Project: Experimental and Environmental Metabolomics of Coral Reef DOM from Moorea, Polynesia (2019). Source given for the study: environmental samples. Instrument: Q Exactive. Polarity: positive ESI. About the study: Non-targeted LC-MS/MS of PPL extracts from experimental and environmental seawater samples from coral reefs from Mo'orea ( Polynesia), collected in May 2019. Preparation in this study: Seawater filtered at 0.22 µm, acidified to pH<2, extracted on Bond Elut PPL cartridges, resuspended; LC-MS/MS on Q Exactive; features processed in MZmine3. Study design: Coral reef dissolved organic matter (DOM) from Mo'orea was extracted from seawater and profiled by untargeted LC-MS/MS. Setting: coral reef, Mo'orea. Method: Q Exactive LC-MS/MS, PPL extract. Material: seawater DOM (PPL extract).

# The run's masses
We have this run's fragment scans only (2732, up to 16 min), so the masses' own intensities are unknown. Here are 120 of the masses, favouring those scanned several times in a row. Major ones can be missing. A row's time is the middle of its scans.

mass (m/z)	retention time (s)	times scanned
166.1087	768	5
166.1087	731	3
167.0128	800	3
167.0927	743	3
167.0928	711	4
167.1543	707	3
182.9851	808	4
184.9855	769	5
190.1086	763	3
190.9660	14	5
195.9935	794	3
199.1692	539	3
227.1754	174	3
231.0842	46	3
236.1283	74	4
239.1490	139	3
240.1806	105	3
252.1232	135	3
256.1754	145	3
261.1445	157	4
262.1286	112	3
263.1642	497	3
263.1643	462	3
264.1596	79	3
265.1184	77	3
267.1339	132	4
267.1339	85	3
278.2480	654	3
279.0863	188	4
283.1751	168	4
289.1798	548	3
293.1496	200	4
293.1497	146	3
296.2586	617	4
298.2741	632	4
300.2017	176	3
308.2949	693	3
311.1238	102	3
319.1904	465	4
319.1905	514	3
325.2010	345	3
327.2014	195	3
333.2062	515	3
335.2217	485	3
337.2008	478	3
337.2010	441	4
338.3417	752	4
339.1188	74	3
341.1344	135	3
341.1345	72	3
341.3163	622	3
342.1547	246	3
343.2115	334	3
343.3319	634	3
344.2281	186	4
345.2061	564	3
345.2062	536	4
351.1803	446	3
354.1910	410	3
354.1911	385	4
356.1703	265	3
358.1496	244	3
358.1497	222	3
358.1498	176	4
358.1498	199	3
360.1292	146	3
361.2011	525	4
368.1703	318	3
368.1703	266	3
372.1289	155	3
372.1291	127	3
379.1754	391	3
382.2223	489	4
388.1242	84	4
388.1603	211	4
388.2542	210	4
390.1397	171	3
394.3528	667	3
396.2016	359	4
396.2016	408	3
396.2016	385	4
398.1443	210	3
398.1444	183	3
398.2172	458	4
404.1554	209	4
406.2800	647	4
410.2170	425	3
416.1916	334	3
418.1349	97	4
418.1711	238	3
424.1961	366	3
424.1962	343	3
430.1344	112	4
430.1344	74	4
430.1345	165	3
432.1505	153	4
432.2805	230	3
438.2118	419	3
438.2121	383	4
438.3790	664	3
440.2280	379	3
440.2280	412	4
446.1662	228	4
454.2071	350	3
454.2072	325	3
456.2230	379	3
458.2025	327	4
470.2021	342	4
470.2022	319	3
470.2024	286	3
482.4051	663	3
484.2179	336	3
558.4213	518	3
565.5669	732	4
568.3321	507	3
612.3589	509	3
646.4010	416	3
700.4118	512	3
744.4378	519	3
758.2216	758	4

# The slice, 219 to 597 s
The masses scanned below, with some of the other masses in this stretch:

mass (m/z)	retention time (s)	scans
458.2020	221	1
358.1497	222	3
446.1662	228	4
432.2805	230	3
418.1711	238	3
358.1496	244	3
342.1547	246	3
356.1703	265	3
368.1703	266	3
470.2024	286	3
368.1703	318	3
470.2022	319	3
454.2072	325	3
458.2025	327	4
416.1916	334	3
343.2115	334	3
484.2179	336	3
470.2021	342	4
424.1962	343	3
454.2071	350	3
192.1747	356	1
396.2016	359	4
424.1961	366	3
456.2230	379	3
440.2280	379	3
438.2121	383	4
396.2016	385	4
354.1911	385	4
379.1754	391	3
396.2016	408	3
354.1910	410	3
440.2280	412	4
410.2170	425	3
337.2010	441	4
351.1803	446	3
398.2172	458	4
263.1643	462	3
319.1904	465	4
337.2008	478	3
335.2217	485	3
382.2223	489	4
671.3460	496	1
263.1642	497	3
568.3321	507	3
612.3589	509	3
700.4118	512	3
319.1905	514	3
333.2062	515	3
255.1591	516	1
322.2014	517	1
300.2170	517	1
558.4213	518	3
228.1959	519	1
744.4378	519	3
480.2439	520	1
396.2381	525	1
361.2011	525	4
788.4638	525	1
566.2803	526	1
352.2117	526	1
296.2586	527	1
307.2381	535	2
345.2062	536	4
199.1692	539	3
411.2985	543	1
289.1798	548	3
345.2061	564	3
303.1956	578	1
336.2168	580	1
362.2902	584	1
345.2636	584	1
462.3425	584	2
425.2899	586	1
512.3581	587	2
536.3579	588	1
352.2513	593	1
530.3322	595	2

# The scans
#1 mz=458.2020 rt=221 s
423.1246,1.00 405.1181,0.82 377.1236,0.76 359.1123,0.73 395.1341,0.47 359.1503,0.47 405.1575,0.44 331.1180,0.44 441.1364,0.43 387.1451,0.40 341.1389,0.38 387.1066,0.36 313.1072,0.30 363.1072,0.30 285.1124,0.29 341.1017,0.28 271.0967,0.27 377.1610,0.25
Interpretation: C21H32NO10+; most likely C21H28O10 as [M+NH4]+. No structure assigned. (p = 0.97).
Peaks:
- 313.1072: C18H17O5+
- 331.1180: C18H19O6+
- 341.1017: C19H17O6+
- 341.1389: C20H21O5+
- 359.1123: C19H19O7+
- 359.1503: C20H23O6+
- 363.1072: C18H19O8+
- 377.1236: C19H21O8+
- 387.1451: C21H23O7+
- 395.1341: C19H23O9+

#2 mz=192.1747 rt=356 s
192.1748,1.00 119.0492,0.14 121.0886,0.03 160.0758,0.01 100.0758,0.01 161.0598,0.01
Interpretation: Ion formula probably C13H22N+.

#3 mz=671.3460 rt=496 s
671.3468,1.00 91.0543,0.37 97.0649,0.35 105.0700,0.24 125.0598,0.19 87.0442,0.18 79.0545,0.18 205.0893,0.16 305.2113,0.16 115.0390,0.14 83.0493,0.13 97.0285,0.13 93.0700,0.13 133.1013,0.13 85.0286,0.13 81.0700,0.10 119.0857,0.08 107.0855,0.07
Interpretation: Fragments with one fitting formula: 133.1013 C10H13+, 125.0598 C7H9O2+, 119.0857 C9H11+, 115.0390 C5H7O3+, 107.0855 C8H11+, 105.0700 C8H9+, 97.0649 C6H9O+, 97.0285 C5H5O2+, 93.0700 C7H9+, 91.0543 C7H7+, 87.0442 C4H7O2+, 85.0286 C4H5O2+, 83.0493 C5H7O+, 81.0700 C6H9+, 79.0545 C6H7+. Often a marker: 91.0543 (benzyl or tropylium); isomers are possible.

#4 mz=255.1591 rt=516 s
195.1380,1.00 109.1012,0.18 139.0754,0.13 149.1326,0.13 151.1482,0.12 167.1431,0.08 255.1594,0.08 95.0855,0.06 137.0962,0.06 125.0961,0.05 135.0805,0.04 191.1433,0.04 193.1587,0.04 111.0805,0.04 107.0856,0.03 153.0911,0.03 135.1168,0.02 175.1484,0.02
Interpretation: Composition C14H23O4+; not identified further. (p = 0.99).
Peaks:
- 95.0855: C7H11+
- 109.1012: C8H13+
- 125.0961: C8H13O+
- 135.0805: C9H11O+
- 137.0962: C9H13O+
- 139.0754: C8H11O2+
- 149.1326: C11H17+
- 151.1482: C11H19+
- 167.1431: C11H19O+ (C3H4O3 lost)
- 191.1433: C13H19O+ (CH2O2 + H2O lost)
- 195.1380: C12H19O2+ (C2H4O2 lost)
- 255.1594: precursor

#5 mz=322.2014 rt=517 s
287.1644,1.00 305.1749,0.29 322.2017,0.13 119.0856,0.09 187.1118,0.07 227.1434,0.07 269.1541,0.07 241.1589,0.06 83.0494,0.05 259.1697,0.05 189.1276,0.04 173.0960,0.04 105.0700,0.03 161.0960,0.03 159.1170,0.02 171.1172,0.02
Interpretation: Level 3: related to the [M+NH4]+ ion of Psilostachyin B, C=C1C(=O)OC2C1CCC(C)=C1CCC(=O)OC12C, with +C3H6 (+42.0470 Da). Ion C18H28NO4+, neutral C18H24O4. The formula is firmer than the structure.
Peaks:
- 105.0700: C8H9+
- 119.0856: C9H11+
- 159.1170: C12H15+
- 161.0960: C11H13O+
- 171.1172: C13H15+
- 187.1118: C13H15O+
- 189.1276: C13H17O+
- 227.1434: C16H19O+
- 241.1589: C17H21O+
- 259.1697: C17H23O2+ (CH5NO2 lost)
- 269.1541: C18H21O2+ (2 H2O + NH3 lost)
- 287.1644: C18H23O3+ (H2O + NH3 lost)
- 305.1749: C18H25O4+ (NH3 lost)
- 322.2017: precursor

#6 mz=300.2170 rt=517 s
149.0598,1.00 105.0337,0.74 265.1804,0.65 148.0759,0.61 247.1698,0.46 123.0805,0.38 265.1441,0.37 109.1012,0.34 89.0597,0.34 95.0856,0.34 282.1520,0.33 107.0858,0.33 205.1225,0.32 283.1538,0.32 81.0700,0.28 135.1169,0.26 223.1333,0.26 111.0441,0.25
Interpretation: Composition C16H30NO4+; not identified further. (p = 0.93).
Peaks:
- 81.0700: C6H9+
- 95.0856: C7H11+
- 105.0337: C7H5O+
- 107.0858: C8H11+
- 109.1012: C8H13+
- 111.0441: C6H7O2+
- 123.0805: C8H11O+
- 135.1169: C10H15+
- 149.0598: C9H9O2+
- 205.1225: C13H17O2+
- 223.1333: C13H19O3+
- 247.1698: C16H23O2+ (2 H2O + NH3 lost)
- 265.1804: C16H25O3+ (H2O + NH3 lost)

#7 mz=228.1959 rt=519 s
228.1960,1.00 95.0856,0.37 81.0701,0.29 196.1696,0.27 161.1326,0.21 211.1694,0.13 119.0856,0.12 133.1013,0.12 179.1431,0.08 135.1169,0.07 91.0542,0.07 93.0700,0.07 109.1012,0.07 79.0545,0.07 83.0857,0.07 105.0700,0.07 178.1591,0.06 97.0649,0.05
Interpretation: C13H26NO2+; most likely C13H25NO2 as [M+H]+. No structure assigned. (p = 0.89).
Peaks:
- 79.0545: C6H7+
- 81.0701: C6H9+
- 83.0857: C6H11+
- 91.0542: C7H7+
- 93.0700: C7H9+
- 95.0856: C7H11+
- 97.0649: C6H9O+
- 105.0700: C8H9+
- 109.1012: C8H13+
- 119.0856: C9H11+
- 133.1013: C10H13+
- 135.1169: C10H15+
- 161.1326: C12H17+
- 178.1591: C12H20N+
- 179.1431: C12H19O+
- 196.1696: C12H22NO+ (CH4O lost)
- 211.1694: C13H23O2+ (NH3 lost)
- 228.1960: precursor

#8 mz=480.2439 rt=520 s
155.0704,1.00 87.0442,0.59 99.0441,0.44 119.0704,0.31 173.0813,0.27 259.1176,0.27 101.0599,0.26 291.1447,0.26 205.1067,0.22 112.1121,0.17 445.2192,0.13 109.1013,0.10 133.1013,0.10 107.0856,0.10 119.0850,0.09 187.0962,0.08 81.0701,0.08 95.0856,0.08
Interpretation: C21H38NO11+; most likely C21H34O11 as [M+NH4]+. No structure assigned. (p = 0.96).
Peaks:
- 81.0701: C6H9+
- 87.0442: C4H7O2+
- 95.0856: C7H11+
- 99.0441: C5H7O2+
- 101.0599: C5H9O2+
- 107.0856: C8H11+
- 109.1013: C8H13+
- 119.0704: C5H11O3+
- 119.0850: C9H11+
- 133.1013: C10H13+
- 155.0704: C8H11O3+
- 173.0813: C8H13O4+
- 187.0962: C9H15O4+
- 205.1067: C9H17O5+
- 259.1176: C12H19O6+
- 291.1447: C13H23O7+

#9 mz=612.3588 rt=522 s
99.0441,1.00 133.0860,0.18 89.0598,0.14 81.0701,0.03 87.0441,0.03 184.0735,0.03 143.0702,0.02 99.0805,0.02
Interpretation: C28H54NO13+; most likely C28H50O13 as [M+NH4]+. No structure assigned. (p = 0.98).
Peaks:
- 89.0598: C4H9O2+
- 99.0441: C5H7O2+
- 133.0860: C6H13O3+

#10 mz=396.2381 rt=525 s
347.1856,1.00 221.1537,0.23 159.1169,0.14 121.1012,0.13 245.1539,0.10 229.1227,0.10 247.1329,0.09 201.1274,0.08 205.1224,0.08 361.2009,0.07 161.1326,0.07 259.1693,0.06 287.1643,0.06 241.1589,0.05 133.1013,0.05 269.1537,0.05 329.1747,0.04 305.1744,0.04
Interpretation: C21H34NO6+; most likely C21H30O6 as [M+NH4]+. No structure assigned. (p = 0.99).
Peaks:
- 121.1012: C9H13+
- 133.1013: C10H13+
- 159.1169: C12H15+
- 161.1326: C12H17+
- 201.1274: C14H17O+
- 205.1224: C13H17O2+
- 221.1537: C14H21O2+
- 245.1539: C16H21O2+
- 247.1329: C15H19O3+
- 259.1693: C17H23O2+
- 269.1537: C18H21O2+
- 287.1643: C18H23O3+
- 305.1744: C18H25O4+ (C3H9NO2 lost)
- 329.1747: C20H25O4+
- 347.1856: C20H27O5+
- 361.2009: C21H29O5+ (H2O + NH3 lost)

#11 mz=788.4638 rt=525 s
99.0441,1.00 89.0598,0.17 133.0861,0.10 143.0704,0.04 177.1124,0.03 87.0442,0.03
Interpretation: C36H70NO17+; most likely C36H66O17 as [M+NH4]+. No structure assigned. (p = 0.95).
Peaks:
- 89.0598: C4H9O2+
- 99.0441: C5H7O2+
- 133.0861: C6H13O3+
- 143.0704: C7H11O3+

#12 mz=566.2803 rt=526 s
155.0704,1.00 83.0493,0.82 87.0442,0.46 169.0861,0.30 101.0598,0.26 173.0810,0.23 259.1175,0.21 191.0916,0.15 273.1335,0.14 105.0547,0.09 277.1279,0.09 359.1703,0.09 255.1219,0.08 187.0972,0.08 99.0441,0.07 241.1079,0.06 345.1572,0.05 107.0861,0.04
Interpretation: C25H44NO13+; most likely C25H40O13 as [M+NH4]+. No structure assigned. (p = 0.99).
Peaks:
- 83.0493: C5H7O+
- 87.0442: C4H7O2+
- 99.0441: C5H7O2+
- 101.0598: C5H9O2+
- 105.0547: C4H9O3+
- 107.0861: C8H11+
- 155.0704: C8H11O3+
- 169.0861: C9H13O3+
- 173.0810: C8H13O4+
- 187.0972: C9H15O4+
- 191.0916: C8H15O5+
- 241.1079: C12H17O5+
- 255.1219: C13H19O5+
- 259.1175: C12H19O6+
- 273.1335: C13H21O6+
- 277.1279: C12H21O7+
- 359.1703: C17H27O8+

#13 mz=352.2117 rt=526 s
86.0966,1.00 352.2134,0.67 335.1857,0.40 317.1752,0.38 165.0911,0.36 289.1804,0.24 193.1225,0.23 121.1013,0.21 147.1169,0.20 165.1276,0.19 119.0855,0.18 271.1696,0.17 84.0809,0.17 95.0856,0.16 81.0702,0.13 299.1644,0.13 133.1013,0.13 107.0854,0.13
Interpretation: Composition C19H30NO5+; not identified further. (p = 1.00).
Peaks:
- 81.0702: C6H9+
- 95.0856: C7H11+
- 107.0854: C8H11+
- 119.0855: C9H11+
- 121.1013: C9H13+
- 133.1013: C10H13+
- 147.1169: C11H15+
- 165.0911: C10H13O2+
- 165.1276: C11H17O+
- 193.1225: C12H17O2+
- 271.1696: C18H23O2+
- 289.1804: C18H25O3+ (CH5NO2 lost)
- 299.1644: C19H23O3+ (2 H2O + NH3 lost)
- 317.1752: C19H25O4+ (H2O + NH3 lost)
- 335.1857: C19H27O5+ (NH3 lost)
- 352.2134: precursor

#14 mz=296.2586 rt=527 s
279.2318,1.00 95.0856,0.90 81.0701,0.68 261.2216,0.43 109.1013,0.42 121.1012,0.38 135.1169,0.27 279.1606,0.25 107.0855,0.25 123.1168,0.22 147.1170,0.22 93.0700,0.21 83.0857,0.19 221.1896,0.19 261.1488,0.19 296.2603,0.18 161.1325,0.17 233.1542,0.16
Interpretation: Composition C18H34NO2+; not identified further. (p = 1.00).
Peaks:
- 81.0701: C6H9+
- 83.0857: C6H11+
- 93.0700: C7H9+
- 95.0856: C7H11+
- 107.0855: C8H11+
- 109.1013: C8H13+
- 121.1012: C9H13+
- 123.1168: C9H15+
- 135.1169: C10H15+
- 147.1170: C11H15+
- 161.1325: C12H17+
- 221.1896: C15H25O+ (C3H9NO lost)
- 261.2216: C18H29O+ (H2O + NH3 lost)
- 279.2318: C18H31O2+ (NH3 lost)
- 296.2603: precursor

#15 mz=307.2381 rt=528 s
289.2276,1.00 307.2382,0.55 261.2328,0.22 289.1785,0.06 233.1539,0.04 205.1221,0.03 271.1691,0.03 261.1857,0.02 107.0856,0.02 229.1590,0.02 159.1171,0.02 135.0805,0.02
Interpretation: C18H31N2O2+; most likely C18H30N2O2 as [M+H]+. No structure assigned. (p = 0.72).
Peaks:
- 233.1539: C15H21O2+ (C3H10N2 lost)
- 261.2328: C17H29N2+ (CH2O2 lost)
- 289.2276: C18H29N2O+ (H2O lost)
- 307.2382: precursor

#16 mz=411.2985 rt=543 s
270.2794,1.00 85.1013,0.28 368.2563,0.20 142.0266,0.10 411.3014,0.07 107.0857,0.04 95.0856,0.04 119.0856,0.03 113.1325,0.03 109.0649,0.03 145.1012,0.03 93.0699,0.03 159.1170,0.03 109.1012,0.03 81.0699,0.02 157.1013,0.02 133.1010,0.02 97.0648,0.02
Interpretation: C19H44N2O5P+; most likely C19H43N2O5P as [M+H]+. No structure assigned. (p = 0.84).
Peaks:
- 85.1013: C6H13+
- 107.0857: C8H11+
- 142.0266: C2H9NO4P+
- 270.2794: C17H36NO+
- 368.2563: C17H39NO5P+ (C2H5N lost)
- 411.3014: precursor
Ranked candidates for C19H43N2O5P [M+H]+:
- 16% CCCCCCCCCCCCCCOCC(N)COP(=O)(O)OCCN (in silico)
- 84% something else

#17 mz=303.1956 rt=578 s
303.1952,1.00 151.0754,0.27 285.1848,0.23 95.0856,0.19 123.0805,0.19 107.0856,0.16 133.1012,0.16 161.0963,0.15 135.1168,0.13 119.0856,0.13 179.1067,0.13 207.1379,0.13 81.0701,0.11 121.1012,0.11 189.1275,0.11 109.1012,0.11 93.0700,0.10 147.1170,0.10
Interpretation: Composition C19H27O3+; not identified further. (p = 1.00).
Peaks:
- 81.0701: C6H9+
- 93.0700: C7H9+
- 95.0856: C7H11+
- 107.0856: C8H11+
- 109.1012: C8H13+
- 119.0856: C9H11+
- 121.1012: C9H13+
- 123.0805: C8H11O+
- 133.1012: C10H13+
- 135.1168: C10H15+
- 147.1170: C11H15+
- 151.0754: C9H11O2+
- 161.0963: C11H13O+
- 179.1067: C11H15O2+
- 189.1275: C13H17O+
- 207.1379: C13H19O2+ (C6H8O lost)
- 285.1848: C19H25O2+ (H2O lost)
- 303.1952: precursor

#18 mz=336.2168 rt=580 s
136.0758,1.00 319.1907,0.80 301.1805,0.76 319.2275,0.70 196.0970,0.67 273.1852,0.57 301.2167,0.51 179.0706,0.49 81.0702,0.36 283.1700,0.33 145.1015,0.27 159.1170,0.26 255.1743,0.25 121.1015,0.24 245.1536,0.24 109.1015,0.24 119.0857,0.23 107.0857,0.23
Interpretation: Composition C19H30NO4+; not identified further. (p = 1.00). Likely class: Carboxylic acids and derivatives.
Peaks:
- 81.0702: C6H9+
- 107.0857: C8H11+
- 109.1015: C8H13+
- 119.0857: C9H11+
- 121.1015: C9H13+
- 136.0758: C8H10NO+
- 145.1015: C11H13+
- 159.1170: C12H15+
- 179.0706: C10H11O3+
- 196.0970: C10H14NO3+
- 245.1536: C16H21O2+ (C3H9NO2 lost)
- 255.1743: C18H23O+
- 273.1852: C18H25O2+ (CH5NO2 lost)
- 283.1700: C19H23O2+ (2 H2O + NH3 lost)
- 301.1805: C19H25O3+ (H2O + NH3 lost)
- 319.1907: C19H27O4+ (NH3 lost)

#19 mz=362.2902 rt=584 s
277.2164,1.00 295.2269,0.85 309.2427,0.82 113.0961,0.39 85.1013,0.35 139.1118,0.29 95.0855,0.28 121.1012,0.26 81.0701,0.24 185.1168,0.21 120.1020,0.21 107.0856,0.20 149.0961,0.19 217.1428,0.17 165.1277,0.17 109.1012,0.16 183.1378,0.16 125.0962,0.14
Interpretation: Composition C19H40NO5+; not identified further. (p = 1.00). Likely class: Fatty Acyls.
Peaks:
- 81.0701: C6H9+
- 85.1013: C6H13+
- 95.0855: C7H11+
- 107.0856: C8H11+
- 109.1012: C8H13+
- 113.0961: C7H13O+
- 121.1012: C9H13+
- 125.0962: C8H13O+
- 139.1118: C9H15O+
- 149.0961: C10H13O+
- 165.1277: C11H17O+
- 183.1378: C11H19O2+
- 185.1168: C10H17O3+
- 217.1428: C11H21O4+
- 277.2164: C18H29O2+
- 295.2269: C18H31O3+
- 309.2427: C19H33O3+ (2 H2O + NH3 lost)

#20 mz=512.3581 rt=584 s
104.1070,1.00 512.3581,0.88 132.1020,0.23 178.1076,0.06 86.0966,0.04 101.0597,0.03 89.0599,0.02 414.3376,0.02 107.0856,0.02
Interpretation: Composition C28H50NO7+; not identified further. (p = 0.94).
Peaks:
- 86.0966: C5H12N+
- 104.1070: C5H14NO+
- 132.1020: C6H14NO2+
- 178.1076: C7H16NO4+
- 512.3581: precursor

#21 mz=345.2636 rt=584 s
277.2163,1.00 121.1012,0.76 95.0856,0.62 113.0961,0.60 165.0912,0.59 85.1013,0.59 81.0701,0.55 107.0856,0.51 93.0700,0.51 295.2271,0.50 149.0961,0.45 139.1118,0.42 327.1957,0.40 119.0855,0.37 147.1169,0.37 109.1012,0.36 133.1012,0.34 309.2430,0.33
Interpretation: Tentatively the lipid FA 18:1;O3 methyl ester (C19H36O5, [M+H]+). (p = 0.53).
Peaks:
- 81.0701: C6H9+
- 85.1013: C6H13+
- 93.0700: C7H9+
- 95.0856: C7H11+
- 107.0856: C8H11+
- 109.1012: C8H13+
- 113.0961: C7H13O+
- 119.0855: C9H11+
- 121.1012: C9H13+
- 133.1012: C10H13+
- 139.1118: C9H15O+
- 147.1169: C11H15+
- 149.0961: C10H13O+
- 165.0912: C10H13O2+
- 277.2163: C18H29O2+
- 295.2271: C18H31O3+
- 309.2430: C19H33O3+ (2 H2O lost)

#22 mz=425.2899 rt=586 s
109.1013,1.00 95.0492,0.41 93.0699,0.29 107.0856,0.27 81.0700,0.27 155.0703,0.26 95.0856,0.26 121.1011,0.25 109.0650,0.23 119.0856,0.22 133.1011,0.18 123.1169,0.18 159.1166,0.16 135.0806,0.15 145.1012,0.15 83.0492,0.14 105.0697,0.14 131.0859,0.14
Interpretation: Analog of Radiclonic acid (CCC(C)CC(C)CC(CO)CC(C)C=C(C)C=C(CC(C)C(=O)O)C(=O)O); mass difference +27.9949, +CO. So [M+H]+ of C24H40O6. Treat the relationship as a lead only.
Peaks:
- 81.0700: C6H9+
- 83.0492: C5H7O+
- 93.0699: C7H9+
- 95.0492: C6H7O+
- 95.0856: C7H11+
- 105.0697: C8H9+
- 107.0856: C8H11+
- 109.0650: C7H9O+
- 109.1013: C8H13+
- 119.0856: C9H11+
- 121.1011: C9H13+
- 123.1169: C9H15+
- 131.0859: C10H11+
- 133.1011: C10H13+
- 135.0806: C9H11O+
- 145.1012: C11H13+
- 159.1166: C12H15+

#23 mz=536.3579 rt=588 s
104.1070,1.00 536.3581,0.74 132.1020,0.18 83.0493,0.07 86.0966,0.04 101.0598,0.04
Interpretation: Composition C30H50NO7+; not identified further. This scan alone may not settle the call. (p = 0.97).
Peaks:
- 83.0493: C5H7O+
- 104.1070: C5H14NO+
- 132.1020: C6H14NO2+
- 536.3581: precursor

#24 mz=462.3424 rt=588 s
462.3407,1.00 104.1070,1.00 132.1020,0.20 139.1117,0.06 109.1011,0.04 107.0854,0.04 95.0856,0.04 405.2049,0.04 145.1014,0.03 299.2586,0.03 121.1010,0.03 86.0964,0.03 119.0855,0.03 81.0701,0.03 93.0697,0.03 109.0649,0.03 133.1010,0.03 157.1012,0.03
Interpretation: Tentatively LDGCC 14:0, CCCCCCCCCCCCCC(=O)OCC(O)COC(OCC[N+](C)(C)C)C(=O)[O-] or a related isomer (C24H47NO7, [M+H]+). (p = 0.64).
Peaks:
- 95.0856: C7H11+
- 104.1070: C5H14NO+
- 107.0854: C8H11+
- 109.1011: C8H13+
- 132.1020: C6H14NO2+
- 139.1117: C9H15O+
- 462.3407: precursor
Ranked candidates for C24H47NO7 [M+H]+:
- 43% LDGCC 14:0, CCCCCCCCCCCCCC(=O)OCC(O)COC(OCC[N+](C)(C)C)C(=O)[O-]
- 57% something else

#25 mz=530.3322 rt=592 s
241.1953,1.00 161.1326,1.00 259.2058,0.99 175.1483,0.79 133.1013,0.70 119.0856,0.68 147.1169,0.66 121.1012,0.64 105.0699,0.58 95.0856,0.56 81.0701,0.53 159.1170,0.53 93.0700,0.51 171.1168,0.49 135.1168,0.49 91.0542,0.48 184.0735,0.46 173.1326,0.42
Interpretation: Ranked ion formulas (unconfirmed): C27H48NO9+, score 0.86. Under C27H48NO9+: fragment formulas: 259.2058 C18H27O+, 241.1953 C18H25+, 175.1483 C13H19+, 173.1326 C13H17+, 171.1168 C13H15+, 161.1326 C12H17+, 159.1170 C12H15+, 147.1169 C11H15+, 135.1168 C10H15+, 133.1013 C10H13+, 121.1012 C9H13+, 119.0856 C9H11+, 105.0699 C8H9+, 95.0856 C7H11+, 93.0700 C7H9+, 91.0542 C7H7+, 81.0701 C6H9+.

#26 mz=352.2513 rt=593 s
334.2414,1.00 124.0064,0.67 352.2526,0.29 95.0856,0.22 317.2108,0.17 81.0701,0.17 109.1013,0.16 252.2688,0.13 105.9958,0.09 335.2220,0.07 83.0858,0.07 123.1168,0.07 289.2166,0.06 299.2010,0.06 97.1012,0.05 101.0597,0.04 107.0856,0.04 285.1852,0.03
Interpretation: C17H38NO4S+; most likely C17H37NO4S as [M+H]+. No structure assigned. (p = 0.96).
Peaks:
- 81.0701: C6H9+
- 83.0858: C6H11+
- 95.0856: C7H11+
- 97.1012: C7H13+
- 105.9958: C2H4NO2S+
- 109.1013: C8H13+
- 123.1168: C9H15+
- 124.0064: C2H6NO3S+
- 252.2688: C17H34N+
- 334.2414: C17H36NO3S+ (H2O lost)
- 352.2526: precursor

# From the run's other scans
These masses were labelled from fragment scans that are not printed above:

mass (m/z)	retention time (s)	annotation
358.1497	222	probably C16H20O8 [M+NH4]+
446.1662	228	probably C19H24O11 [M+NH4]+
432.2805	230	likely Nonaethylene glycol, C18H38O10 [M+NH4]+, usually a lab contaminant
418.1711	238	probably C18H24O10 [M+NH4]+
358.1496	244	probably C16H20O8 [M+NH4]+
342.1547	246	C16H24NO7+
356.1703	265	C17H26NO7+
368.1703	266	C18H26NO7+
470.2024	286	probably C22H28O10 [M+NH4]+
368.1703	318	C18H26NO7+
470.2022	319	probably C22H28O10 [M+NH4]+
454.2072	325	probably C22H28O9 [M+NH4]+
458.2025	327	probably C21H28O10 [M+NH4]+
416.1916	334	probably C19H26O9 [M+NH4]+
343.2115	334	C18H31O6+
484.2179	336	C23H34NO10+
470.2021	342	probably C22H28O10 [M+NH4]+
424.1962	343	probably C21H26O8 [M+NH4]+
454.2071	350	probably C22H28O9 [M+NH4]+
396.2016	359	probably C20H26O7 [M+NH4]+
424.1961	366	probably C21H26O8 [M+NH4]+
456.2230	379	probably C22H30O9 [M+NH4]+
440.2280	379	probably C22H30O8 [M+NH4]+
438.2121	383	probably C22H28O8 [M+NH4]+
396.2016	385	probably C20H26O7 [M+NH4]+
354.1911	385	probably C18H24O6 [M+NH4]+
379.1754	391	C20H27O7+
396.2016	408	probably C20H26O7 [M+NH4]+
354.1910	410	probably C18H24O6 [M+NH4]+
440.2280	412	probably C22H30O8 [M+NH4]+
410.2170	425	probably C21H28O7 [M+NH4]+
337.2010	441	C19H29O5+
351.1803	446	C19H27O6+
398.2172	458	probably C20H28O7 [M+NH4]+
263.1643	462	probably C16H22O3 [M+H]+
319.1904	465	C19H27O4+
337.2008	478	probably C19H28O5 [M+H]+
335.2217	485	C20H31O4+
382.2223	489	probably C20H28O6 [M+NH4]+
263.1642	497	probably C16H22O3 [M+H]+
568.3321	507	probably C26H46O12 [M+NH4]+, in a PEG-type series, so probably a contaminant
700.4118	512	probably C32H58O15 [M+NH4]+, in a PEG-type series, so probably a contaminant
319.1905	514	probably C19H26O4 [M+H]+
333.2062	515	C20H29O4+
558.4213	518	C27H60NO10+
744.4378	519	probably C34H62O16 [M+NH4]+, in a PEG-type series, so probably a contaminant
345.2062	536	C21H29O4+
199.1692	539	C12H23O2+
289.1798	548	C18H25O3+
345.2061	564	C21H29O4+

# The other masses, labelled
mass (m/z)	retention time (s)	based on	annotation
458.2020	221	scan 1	probably C21H28O10 [M+NH4]+
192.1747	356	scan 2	tentatively C13H22N+
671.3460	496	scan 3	not assigned
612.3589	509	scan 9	probably C28H50O13 [M+NH4]+, in a PEG-type series, so probably a contaminant
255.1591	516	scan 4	C14H23O4+
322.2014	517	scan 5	probably C18H24O4 [M+NH4]+
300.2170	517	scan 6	C16H30NO4+
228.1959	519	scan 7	probably C13H25NO2 [M+H]+
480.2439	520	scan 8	probably C21H34O11 [M+NH4]+
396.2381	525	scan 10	probably C21H30O6 [M+NH4]+
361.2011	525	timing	probably [M+H-H2O]+ of the molecule that gives 396.2381 (C21H30O6)
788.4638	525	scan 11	probably C36H66O17 [M+NH4]+, in a PEG-type series, so probably a contaminant
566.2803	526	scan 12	probably C25H40O13 [M+NH4]+
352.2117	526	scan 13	C19H30NO5+
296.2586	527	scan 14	C18H34NO2+
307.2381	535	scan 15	probably C18H30N2O2 [M+H]+
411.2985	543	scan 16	probably C19H43N2O5P [M+H]+
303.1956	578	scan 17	C19H27O3+
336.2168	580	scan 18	C19H30NO4+
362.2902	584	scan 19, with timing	probably [M+NH4]+ of the molecule that gives 345.2636 (tentatively FA 18:1;O3 methyl ester)
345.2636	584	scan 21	tentatively FA 18:1;O3 methyl ester, C19H36O5 [M+H]+
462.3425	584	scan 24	tentatively LDGCC 14:0 or an isomer, C24H47NO7 [M+H]+
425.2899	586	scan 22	probably C24H40O6 [M+H]+
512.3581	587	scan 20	C28H50NO7+
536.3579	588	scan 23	probably C30H50NO7+
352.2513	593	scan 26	probably C17H37NO4S [M+H]+
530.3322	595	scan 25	not assigned

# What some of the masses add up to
- At 525 s, 2 masses probably come from one molecule, C21H30O6: 396.2381 [M+NH4]+ and 361.2011 [M+H-H2O]+.
- At 584 s, 2 masses probably come from one molecule, tentatively FA 18:1;O3 methyl ester (C19H36O5): 345.2636 [M+H]+ and 362.2902 [M+NH4]+.